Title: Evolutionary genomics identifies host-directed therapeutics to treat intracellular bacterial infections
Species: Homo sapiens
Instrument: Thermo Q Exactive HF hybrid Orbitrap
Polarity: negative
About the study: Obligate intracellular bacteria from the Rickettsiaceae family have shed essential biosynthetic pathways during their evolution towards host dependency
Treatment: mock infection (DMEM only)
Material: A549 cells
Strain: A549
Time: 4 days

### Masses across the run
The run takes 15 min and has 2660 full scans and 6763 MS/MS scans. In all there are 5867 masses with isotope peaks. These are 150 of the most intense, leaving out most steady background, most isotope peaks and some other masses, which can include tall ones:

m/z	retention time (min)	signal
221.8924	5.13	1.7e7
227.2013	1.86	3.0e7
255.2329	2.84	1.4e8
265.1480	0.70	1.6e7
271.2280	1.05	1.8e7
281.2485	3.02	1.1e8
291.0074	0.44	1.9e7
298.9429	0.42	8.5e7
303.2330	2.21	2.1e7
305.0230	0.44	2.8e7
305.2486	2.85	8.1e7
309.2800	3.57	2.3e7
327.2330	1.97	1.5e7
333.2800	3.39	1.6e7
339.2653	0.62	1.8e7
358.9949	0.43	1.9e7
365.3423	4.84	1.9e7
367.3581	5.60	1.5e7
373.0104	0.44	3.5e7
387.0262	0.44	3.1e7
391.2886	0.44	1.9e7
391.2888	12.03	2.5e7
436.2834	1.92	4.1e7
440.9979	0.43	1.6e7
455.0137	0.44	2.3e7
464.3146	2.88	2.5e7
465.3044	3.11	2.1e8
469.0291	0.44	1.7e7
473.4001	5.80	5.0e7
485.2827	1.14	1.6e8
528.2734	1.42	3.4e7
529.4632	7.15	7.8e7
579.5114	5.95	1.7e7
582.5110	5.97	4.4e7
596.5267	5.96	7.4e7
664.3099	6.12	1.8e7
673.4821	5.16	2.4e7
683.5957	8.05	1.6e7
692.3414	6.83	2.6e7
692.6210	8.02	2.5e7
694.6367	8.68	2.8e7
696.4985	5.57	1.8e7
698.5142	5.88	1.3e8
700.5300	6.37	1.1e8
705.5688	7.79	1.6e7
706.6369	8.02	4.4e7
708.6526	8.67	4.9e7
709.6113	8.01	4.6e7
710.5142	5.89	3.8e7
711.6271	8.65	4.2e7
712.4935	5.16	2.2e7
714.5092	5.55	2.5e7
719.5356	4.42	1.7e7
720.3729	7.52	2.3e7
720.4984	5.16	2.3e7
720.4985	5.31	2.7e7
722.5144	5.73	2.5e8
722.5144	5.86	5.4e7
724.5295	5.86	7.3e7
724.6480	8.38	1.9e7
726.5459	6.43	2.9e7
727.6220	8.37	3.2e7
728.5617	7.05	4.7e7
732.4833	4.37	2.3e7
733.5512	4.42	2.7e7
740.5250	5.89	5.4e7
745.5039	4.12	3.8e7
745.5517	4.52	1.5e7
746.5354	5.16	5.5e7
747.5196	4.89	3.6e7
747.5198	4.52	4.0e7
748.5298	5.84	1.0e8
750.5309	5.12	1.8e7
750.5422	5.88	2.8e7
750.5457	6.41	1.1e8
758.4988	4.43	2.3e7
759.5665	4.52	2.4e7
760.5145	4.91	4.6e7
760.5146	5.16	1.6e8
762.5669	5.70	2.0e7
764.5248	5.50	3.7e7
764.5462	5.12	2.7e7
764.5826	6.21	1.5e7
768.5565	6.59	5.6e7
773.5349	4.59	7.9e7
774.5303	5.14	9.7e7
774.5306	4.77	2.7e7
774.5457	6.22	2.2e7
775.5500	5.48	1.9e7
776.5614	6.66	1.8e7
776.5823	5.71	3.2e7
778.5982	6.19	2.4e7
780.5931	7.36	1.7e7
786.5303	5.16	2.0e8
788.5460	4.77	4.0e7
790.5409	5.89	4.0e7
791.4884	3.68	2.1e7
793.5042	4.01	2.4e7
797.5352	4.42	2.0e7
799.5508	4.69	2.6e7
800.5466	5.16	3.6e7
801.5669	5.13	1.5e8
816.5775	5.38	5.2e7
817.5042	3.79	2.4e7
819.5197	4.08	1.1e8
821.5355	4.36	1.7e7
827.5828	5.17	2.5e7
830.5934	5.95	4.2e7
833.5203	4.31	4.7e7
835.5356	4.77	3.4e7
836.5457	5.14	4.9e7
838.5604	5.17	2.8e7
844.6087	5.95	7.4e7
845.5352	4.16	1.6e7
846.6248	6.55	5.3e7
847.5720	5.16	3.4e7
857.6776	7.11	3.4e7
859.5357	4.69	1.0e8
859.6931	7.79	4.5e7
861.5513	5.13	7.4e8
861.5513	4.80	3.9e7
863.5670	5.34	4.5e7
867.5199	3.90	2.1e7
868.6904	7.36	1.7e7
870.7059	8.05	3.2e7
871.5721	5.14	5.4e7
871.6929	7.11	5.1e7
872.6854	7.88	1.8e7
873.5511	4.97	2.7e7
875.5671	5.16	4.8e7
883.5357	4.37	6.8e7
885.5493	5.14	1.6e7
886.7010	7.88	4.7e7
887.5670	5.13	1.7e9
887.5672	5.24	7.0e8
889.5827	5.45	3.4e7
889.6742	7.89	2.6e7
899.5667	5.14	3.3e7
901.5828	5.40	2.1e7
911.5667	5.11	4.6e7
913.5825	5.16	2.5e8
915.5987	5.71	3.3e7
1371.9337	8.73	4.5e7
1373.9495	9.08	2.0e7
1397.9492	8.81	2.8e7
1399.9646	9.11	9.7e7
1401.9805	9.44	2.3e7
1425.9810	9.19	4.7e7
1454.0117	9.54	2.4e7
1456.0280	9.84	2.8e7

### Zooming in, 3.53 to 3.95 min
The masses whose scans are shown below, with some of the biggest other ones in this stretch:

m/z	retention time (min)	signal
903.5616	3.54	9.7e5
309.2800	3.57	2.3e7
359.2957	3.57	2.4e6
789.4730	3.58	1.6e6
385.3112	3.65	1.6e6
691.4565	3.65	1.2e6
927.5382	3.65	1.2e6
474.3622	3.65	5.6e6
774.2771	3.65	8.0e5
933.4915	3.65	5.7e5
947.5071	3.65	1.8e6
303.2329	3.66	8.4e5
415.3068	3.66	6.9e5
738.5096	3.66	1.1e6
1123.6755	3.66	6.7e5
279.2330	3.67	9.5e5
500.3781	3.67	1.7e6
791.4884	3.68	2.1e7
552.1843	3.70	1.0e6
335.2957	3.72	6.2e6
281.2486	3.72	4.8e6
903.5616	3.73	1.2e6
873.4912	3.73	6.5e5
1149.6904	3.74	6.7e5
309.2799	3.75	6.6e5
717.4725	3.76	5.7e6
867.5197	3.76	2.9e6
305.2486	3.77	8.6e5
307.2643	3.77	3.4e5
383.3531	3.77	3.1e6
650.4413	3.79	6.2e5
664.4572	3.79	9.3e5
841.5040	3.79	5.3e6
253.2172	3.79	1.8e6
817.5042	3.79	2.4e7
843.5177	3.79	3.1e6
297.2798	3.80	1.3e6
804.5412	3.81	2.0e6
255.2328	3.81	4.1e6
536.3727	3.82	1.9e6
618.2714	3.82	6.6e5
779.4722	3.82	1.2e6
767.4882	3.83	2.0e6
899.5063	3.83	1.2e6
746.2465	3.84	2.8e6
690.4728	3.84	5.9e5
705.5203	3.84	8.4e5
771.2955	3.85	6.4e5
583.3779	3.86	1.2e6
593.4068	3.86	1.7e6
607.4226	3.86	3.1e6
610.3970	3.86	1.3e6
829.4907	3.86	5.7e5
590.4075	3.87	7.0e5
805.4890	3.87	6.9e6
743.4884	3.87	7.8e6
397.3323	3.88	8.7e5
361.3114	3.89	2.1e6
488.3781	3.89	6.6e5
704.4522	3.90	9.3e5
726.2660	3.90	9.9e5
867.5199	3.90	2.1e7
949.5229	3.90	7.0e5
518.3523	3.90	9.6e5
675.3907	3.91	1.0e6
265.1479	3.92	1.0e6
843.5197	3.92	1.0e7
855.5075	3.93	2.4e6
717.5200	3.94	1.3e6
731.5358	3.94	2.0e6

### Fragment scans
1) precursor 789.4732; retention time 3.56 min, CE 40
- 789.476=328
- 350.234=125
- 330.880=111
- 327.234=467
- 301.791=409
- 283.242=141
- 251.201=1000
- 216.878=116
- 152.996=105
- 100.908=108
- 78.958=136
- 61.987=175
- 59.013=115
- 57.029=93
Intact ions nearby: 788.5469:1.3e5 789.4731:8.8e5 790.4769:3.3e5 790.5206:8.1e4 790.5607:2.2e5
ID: Lipid: PG 16:2_22:6 (C44H71O10P, [M-H]-).
Peaks: 78.958 O3P-; 152.996 C3H6O5P-; 251.201 C16H27O2-; 283.242 C21H31-; 789.476 C44H70O10P- (precursor)

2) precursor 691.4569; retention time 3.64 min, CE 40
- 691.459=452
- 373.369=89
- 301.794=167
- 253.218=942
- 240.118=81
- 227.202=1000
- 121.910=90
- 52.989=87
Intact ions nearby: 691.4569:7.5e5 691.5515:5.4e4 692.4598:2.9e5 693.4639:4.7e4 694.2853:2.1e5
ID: Composition C36H68O10P-; not identified further.
Peaks: 227.202 C14H27O2-; 253.218 C16H29O2-; 373.369 C23H49O3-; 691.459 C36H68O10P- (precursor)

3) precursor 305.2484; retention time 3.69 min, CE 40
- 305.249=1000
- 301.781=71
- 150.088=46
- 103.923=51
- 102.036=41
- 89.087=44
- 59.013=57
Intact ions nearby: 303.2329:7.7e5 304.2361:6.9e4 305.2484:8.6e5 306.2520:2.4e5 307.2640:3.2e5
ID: Best ion formula, uncertain: C20H33O2-. This scan alone may not settle the call.

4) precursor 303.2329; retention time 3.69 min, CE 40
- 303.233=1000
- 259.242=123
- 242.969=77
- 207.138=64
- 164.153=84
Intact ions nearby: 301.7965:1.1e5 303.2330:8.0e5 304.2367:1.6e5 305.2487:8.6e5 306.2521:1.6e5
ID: Composition C20H31O2-; not identified further. This scan alone may not settle the call.

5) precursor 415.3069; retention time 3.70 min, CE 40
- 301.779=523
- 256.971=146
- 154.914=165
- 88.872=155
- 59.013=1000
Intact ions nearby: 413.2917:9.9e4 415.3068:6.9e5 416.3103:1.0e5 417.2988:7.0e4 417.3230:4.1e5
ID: Best ion formula, uncertain: C23H43O6-. This scan alone may not settle the call.

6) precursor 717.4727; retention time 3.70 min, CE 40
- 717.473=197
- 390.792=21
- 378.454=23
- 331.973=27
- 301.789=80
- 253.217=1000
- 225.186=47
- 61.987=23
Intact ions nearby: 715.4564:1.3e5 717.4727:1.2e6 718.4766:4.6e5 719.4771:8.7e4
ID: Best ion formula, uncertain: C38H70O10P-.
Peaks: 225.186 C14H25O2-; 253.217 C16H29O2-; 717.473 C38H70O10P- (precursor)

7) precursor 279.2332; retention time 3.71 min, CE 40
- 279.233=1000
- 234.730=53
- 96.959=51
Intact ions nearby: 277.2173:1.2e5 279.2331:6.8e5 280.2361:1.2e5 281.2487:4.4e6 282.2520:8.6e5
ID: Best ion formula, uncertain: C18H31O2-. This scan alone may not settle the call.

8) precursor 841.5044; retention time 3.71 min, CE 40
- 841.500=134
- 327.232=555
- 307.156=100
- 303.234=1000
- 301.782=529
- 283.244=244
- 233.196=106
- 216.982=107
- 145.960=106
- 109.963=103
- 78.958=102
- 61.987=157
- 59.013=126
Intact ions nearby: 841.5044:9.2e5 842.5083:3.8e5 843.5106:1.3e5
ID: Composition C48H74O10P-; not identified further. This scan alone may not settle the call.
Peaks: 283.244 C21H31-; 303.234 C20H31O2-; 327.232 C22H31O2-; 841.500 C48H74O10P- (precursor)

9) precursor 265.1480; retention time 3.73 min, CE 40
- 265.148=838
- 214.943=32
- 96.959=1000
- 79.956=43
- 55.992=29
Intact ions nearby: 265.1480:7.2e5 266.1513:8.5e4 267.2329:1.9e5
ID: Best ion formula, uncertain: C12H25O4S-.

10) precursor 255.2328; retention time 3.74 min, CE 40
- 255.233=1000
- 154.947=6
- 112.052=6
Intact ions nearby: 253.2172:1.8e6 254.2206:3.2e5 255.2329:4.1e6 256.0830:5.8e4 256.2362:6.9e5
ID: Best ion formula, uncertain: C16H31O2-. This scan alone may not settle the call.

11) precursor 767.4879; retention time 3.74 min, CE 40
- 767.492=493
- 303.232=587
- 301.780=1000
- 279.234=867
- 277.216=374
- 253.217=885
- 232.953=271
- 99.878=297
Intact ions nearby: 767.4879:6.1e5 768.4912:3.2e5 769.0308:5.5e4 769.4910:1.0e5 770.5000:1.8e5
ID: Composition C42H72O10P-; not identified further.

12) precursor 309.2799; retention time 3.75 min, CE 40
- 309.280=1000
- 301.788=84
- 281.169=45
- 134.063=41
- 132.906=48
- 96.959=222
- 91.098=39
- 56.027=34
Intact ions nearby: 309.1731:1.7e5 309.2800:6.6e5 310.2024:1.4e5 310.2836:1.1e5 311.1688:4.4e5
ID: Best ion formula, uncertain: C20H37O2-. This scan alone may not settle the call.

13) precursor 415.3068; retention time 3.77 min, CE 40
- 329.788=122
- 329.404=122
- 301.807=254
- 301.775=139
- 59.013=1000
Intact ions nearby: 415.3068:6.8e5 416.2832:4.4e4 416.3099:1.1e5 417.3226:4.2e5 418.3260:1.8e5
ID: Best ion formula, uncertain: C23H43O6-. This scan alone may not settle the call.

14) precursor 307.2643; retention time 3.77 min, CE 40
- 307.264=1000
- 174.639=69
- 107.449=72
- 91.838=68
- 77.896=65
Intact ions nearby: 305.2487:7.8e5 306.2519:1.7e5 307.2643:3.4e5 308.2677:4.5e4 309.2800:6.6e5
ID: Best ion formula, uncertain: C20H35O2-. May be an in-source fragment.

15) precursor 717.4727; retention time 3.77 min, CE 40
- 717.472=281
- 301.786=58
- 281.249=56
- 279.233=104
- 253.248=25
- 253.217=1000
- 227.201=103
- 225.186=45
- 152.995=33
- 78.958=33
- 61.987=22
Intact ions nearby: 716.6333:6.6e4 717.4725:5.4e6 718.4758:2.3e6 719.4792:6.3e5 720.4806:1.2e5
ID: Lipid: PG 16:1_16:1 (C38H71O10P, [M-H]-). Double-bond positions are not determined.
Peaks: 225.186 C14H25O2-; 227.201 C14H27O2-; 253.217 C16H29O2-; 279.233 C18H31O2-; 281.249 C18H33O2-; 717.472 C38H70O10P- (precursor)

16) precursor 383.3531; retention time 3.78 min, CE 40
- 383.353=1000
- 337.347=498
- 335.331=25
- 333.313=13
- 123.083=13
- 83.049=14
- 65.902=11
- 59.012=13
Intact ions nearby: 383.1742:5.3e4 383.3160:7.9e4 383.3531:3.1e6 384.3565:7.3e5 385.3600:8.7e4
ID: Composition C24H47O3-; not identified further. Class: Fatty Acyls.
Peaks: 335.331 C23H43O- (CH4O2 lost); 337.347 C23H45O- (CH2O2 lost); 383.353 C24H47O3- (precursor)

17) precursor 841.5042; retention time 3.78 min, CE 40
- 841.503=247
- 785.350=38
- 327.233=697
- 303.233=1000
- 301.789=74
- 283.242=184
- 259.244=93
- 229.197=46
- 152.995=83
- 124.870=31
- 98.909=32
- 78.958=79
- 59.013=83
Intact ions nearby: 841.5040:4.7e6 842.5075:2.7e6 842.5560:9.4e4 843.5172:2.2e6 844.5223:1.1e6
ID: phosphatidylglycerol (or its isomer BMP); PG 20:4_22:6; C48H75O10P; [M-H]-.
Peaks: 78.958 O3P-; 152.995 C3H6O5P-; 229.197 C17H25-; 283.242 C21H31-; 303.233 C20H31O2-; 327.233 C22H31O2-; 841.503 C48H74O10P- (precursor)

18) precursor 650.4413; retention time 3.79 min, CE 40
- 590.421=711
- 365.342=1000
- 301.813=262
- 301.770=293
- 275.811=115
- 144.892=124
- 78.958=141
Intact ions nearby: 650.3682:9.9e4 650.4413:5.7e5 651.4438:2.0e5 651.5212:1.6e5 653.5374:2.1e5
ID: Fragments are those of a lysophosphatidylcholine. Mass fits LPC 24:1, C32H64NO7P, as [M+HCOO]-.
Peaks: 78.958 O3P-; 365.342 C24H45O2-

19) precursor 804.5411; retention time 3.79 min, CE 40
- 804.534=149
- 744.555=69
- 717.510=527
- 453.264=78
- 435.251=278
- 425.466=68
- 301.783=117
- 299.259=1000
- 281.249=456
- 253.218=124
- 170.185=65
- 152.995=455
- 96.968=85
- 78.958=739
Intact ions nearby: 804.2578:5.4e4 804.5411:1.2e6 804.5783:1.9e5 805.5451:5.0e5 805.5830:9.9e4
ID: Lipid PS 36:1;O (C42H80NO11P, [M-H]-); chains and positions are not fixed.
Peaks: 152.995 C3H6O5P-; 281.249 C18H33O2-; 299.259 C18H35O3-; 435.251 C21H40O7P-; 804.534 C42H79NO11P- (precursor)

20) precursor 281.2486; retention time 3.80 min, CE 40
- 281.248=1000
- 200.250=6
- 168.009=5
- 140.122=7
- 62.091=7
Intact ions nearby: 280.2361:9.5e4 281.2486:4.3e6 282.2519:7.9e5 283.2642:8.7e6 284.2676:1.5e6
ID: Best ion formula, uncertain: C18H33O2-. This scan alone may not settle the call.

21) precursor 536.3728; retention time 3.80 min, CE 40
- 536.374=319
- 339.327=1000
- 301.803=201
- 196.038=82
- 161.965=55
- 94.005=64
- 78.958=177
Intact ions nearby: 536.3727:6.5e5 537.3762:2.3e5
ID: Fragments are those of a lysophosphatidylethanolamine. Mass fits LPE 22:0, C27H56NO7P, as [M-H]-.
Peaks: 78.958 O3P-; 196.038 C5H11NO5P-; 339.327 C22H43O2-; 536.374 C27H55NO7P- (precursor)

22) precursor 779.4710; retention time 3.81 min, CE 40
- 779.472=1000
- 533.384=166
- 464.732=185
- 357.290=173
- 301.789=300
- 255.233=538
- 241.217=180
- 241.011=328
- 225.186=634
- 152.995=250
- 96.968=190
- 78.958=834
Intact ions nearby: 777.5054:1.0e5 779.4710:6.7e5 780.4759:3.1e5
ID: Lipid: PI 14:1_16:0 (C39H73O13P, [M-H]-).
Peaks: 152.995 C3H6O5P-; 225.186 C14H25O2-; 241.011 C6H10O8P-; 241.217 C15H29O2-; 255.233 C16H31O2-; 533.384 C32H53O6-; 779.472 C39H72O13P- (precursor)

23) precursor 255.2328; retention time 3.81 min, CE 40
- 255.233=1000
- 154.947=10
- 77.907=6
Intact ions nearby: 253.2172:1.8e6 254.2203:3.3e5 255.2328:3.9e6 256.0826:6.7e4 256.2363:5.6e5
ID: Best ion formula, uncertain: C16H31O2-. This scan alone may not settle the call.

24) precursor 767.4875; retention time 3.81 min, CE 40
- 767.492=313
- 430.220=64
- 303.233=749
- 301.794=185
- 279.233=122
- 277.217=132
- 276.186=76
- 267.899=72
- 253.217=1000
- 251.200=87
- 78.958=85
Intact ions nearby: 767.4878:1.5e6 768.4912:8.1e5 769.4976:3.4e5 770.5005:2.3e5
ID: Likely formula C42H73O10P ([M-H]-, ion C42H72O10P-).
Peaks: 253.217 C16H29O2-; 277.217 C18H29O2-; 279.233 C18H31O2-; 303.233 C20H31O2-; 767.492 C42H72O10P- (precursor)

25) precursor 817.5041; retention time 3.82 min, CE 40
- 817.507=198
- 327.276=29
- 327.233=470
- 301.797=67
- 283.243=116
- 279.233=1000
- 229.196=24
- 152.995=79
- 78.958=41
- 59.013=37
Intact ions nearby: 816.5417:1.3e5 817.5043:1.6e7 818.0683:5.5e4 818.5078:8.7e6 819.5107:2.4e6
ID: Fragments are those of a phosphatidylglycerol (or its isomer BMP). Mass fits PG 18:2_22:6, C46H75O10P, as [M-H]-.
Peaks: 152.995 C3H6O5P-; 279.233 C18H31O2-; 283.243 C21H31-; 327.233 C22H31O2-; 817.507 C46H74O10P- (precursor)

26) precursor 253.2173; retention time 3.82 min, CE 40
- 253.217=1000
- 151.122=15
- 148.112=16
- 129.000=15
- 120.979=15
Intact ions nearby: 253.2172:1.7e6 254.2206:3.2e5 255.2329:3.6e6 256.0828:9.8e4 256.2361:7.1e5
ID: Best ion formula, uncertain: C16H29O2-. This scan alone may not settle the call.

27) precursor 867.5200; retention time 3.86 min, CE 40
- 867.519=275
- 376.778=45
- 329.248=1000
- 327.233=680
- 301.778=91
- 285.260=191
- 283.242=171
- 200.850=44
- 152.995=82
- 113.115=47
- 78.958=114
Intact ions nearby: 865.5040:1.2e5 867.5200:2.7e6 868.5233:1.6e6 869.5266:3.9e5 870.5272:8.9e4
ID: Fragments are those of a phosphatidylglycerol (or its isomer BMP). Mass fits PG 22:5_22:6, C50H77O10P, as [M-H]-. Double-bond positions are not determined.
Peaks: 152.995 C3H6O5P-; 283.242 C21H31-; 327.233 C22H31O2-; 329.248 C22H33O2-; 867.519 C50H76O10P- (precursor)

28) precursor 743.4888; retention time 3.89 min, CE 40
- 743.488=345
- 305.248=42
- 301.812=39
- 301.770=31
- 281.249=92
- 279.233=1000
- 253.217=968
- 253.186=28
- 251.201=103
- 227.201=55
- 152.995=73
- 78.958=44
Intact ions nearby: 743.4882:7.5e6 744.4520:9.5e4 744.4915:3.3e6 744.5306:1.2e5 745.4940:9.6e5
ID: [M-H]- of PG 16:1_18:2, C40H73O10P (rule-based lipid annotation).
Peaks: 152.995 C3H6O5P-; 227.201 C14H27O2-; 251.201 C16H27O2-; 253.217 C16H29O2-; 279.233 C18H31O2-; 281.249 C18H33O2-; 305.248 C20H33O2-; 743.488 C40H72O10P- (precursor)

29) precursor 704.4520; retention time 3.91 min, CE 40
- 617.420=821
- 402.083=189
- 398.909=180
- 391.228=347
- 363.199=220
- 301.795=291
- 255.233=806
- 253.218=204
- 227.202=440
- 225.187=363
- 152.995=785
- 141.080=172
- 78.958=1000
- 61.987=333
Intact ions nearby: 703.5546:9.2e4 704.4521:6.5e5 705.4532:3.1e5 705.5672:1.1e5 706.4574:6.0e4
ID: Fragments are those of a phosphatidylserine. Mass fits PS 14:0_16:1, C36H68NO10P, as [M-H]-.
Peaks: 152.995 C3H6O5P-; 253.218 C16H29O2-; 255.233 C16H31O2-; 363.199 C27H25N-•

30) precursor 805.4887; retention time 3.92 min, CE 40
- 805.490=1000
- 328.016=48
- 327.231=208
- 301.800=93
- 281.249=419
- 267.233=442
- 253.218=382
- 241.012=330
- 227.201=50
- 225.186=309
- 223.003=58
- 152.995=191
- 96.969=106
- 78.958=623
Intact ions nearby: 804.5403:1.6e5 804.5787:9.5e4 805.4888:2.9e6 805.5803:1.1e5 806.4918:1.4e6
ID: Level 3: PI 32:2 | C41H75O13P | [M-H]-. Sum composition; the individual chains are not resolved.
Peaks: 96.969 H2O4P-; 152.995 C3H6O5P-; 225.186 C14H25O2-; 227.201 C14H27O2-; 241.012 C6H10O8P-; 253.218 C16H29O2-; 267.233 C17H31O2-; 281.249 C18H33O2-; 327.231 C15H36O5P-; 805.490 C41H74O13P- (precursor)

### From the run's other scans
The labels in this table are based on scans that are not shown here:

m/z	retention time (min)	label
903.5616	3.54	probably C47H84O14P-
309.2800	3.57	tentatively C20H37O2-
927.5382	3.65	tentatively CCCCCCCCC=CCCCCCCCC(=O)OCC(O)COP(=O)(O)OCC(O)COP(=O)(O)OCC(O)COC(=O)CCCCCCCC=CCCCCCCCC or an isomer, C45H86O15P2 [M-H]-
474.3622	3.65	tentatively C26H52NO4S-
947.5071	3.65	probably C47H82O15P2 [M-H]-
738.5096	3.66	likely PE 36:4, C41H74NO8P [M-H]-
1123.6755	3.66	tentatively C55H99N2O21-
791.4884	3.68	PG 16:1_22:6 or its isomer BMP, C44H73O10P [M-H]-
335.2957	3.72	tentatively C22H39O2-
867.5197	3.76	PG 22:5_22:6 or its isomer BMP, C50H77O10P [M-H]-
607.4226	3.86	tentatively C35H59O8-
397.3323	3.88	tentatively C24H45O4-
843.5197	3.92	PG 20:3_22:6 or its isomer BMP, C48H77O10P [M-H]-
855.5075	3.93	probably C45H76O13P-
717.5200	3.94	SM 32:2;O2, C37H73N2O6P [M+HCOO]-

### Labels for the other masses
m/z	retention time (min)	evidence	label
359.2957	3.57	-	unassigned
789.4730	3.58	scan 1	PG 16:2_22:6 or its isomer BMP, C44H71O10P [M-H]-
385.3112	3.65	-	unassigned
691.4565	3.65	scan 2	C36H68O10P-
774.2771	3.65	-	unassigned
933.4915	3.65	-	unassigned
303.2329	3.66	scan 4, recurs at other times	probably C20H31O2- (perhaps background, or a peak's tail)
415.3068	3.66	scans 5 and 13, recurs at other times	tentatively C23H43O6- (perhaps background, or a peak's tail)
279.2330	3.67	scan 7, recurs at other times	tentatively C18H31O2- (perhaps background, or a peak's tail)
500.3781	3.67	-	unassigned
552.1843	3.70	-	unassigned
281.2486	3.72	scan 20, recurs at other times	tentatively C18H33O2- (perhaps background, or a peak's tail)
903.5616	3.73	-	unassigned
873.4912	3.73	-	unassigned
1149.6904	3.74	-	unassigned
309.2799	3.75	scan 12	tentatively C20H37O2-
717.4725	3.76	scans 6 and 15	PG 16:1_16:1 or its isomer BMP, C38H71O10P [M-H]-
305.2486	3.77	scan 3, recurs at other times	tentatively C20H33O2- (perhaps background, or a peak's tail)
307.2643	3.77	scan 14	tentatively C20H35O2-
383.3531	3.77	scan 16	C24H47O3-
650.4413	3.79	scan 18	LPC 24:1, C32H64NO7P [M+HCOO]-
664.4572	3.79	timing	probably [M+CH3COO]- of the molecule that gives 650.4413 (LPC 24:1)
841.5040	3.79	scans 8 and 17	PG 20:4_22:6 or its isomer BMP, C48H75O10P [M-H]-
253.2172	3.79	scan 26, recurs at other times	tentatively C16H29O2- (perhaps background, or a peak's tail)
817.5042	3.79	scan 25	PG 18:2_22:6 or its isomer BMP, C46H75O10P [M-H]-
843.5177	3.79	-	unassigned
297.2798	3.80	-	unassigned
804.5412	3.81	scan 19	PS 36:1;O, C42H80NO11P [M-H]-
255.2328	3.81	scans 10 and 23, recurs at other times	tentatively C16H31O2- (perhaps background, or a peak's tail)
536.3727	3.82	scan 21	LPE 22:0, C27H56NO7P [M-H]-
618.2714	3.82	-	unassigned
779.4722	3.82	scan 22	PI 14:1_16:0, C39H73O13P [M-H]-
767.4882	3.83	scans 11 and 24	probably C42H73O10P [M-H]-
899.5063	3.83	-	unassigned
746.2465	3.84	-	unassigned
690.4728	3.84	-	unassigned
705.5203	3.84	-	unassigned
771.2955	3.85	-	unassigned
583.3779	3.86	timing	probably [M+Cl]- of the molecule that gives 607.4226 (tentatively C33H56O6)
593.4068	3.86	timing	probably [M+HCOO]- of the molecule that gives 607.4226 (tentatively C33H56O6)
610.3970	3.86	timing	probably [M+NO3]- of the molecule that gives 607.4226 (tentatively C33H56O6)
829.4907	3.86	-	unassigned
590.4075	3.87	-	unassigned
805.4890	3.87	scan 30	PI 32:2, C41H75O13P [M-H]-
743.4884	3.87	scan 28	PG 16:1_18:2 or its isomer BMP, C40H73O10P [M-H]-
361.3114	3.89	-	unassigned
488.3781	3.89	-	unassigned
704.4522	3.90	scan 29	PS 14:0_16:1, C36H68NO10P [M-H]-
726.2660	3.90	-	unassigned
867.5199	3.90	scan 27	PG 22:5_22:6 or its isomer BMP, C50H77O10P [M-H]-
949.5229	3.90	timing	probably [M-H+CH3COONa]- of the molecule that gives 867.5199 (PG 22:5_22:6 or its isomer BMP)
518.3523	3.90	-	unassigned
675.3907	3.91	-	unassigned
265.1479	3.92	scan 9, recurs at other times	tentatively C12H25O4S- (perhaps background, or a peak's tail)
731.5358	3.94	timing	probably [M+CH3COO]- of the molecule that gives 717.5200 (SM 32:2;O2)

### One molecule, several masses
- At 3.79 min, 2 masses probably come from one molecule, LPC 24:1 (C32H64NO7P): 650.4413 [M+HCOO]- and 664.4572 [M+CH3COO]-.
- At 3.86 min, 4 masses probably come from one molecule, C33H56O6: 607.4226 [M+CH3COO]-, 593.4068 [M+HCOO]-, 583.3779 [M+Cl]- and 610.3970 [M+NO3]-.
- At 3.90 min, 2 masses probably come from one molecule, PG 22:5_22:6 or its isomer BMP (C50H77O10P): 867.5199 [M-H]- and 949.5229 [M-H+CH3COONa]-.
- At 3.94 min, 2 masses probably come from one molecule, SM 32:2;O2 (C37H73N2O6P): 717.5200 [M+HCOO]- and 731.5358 [M+CH3COO]-.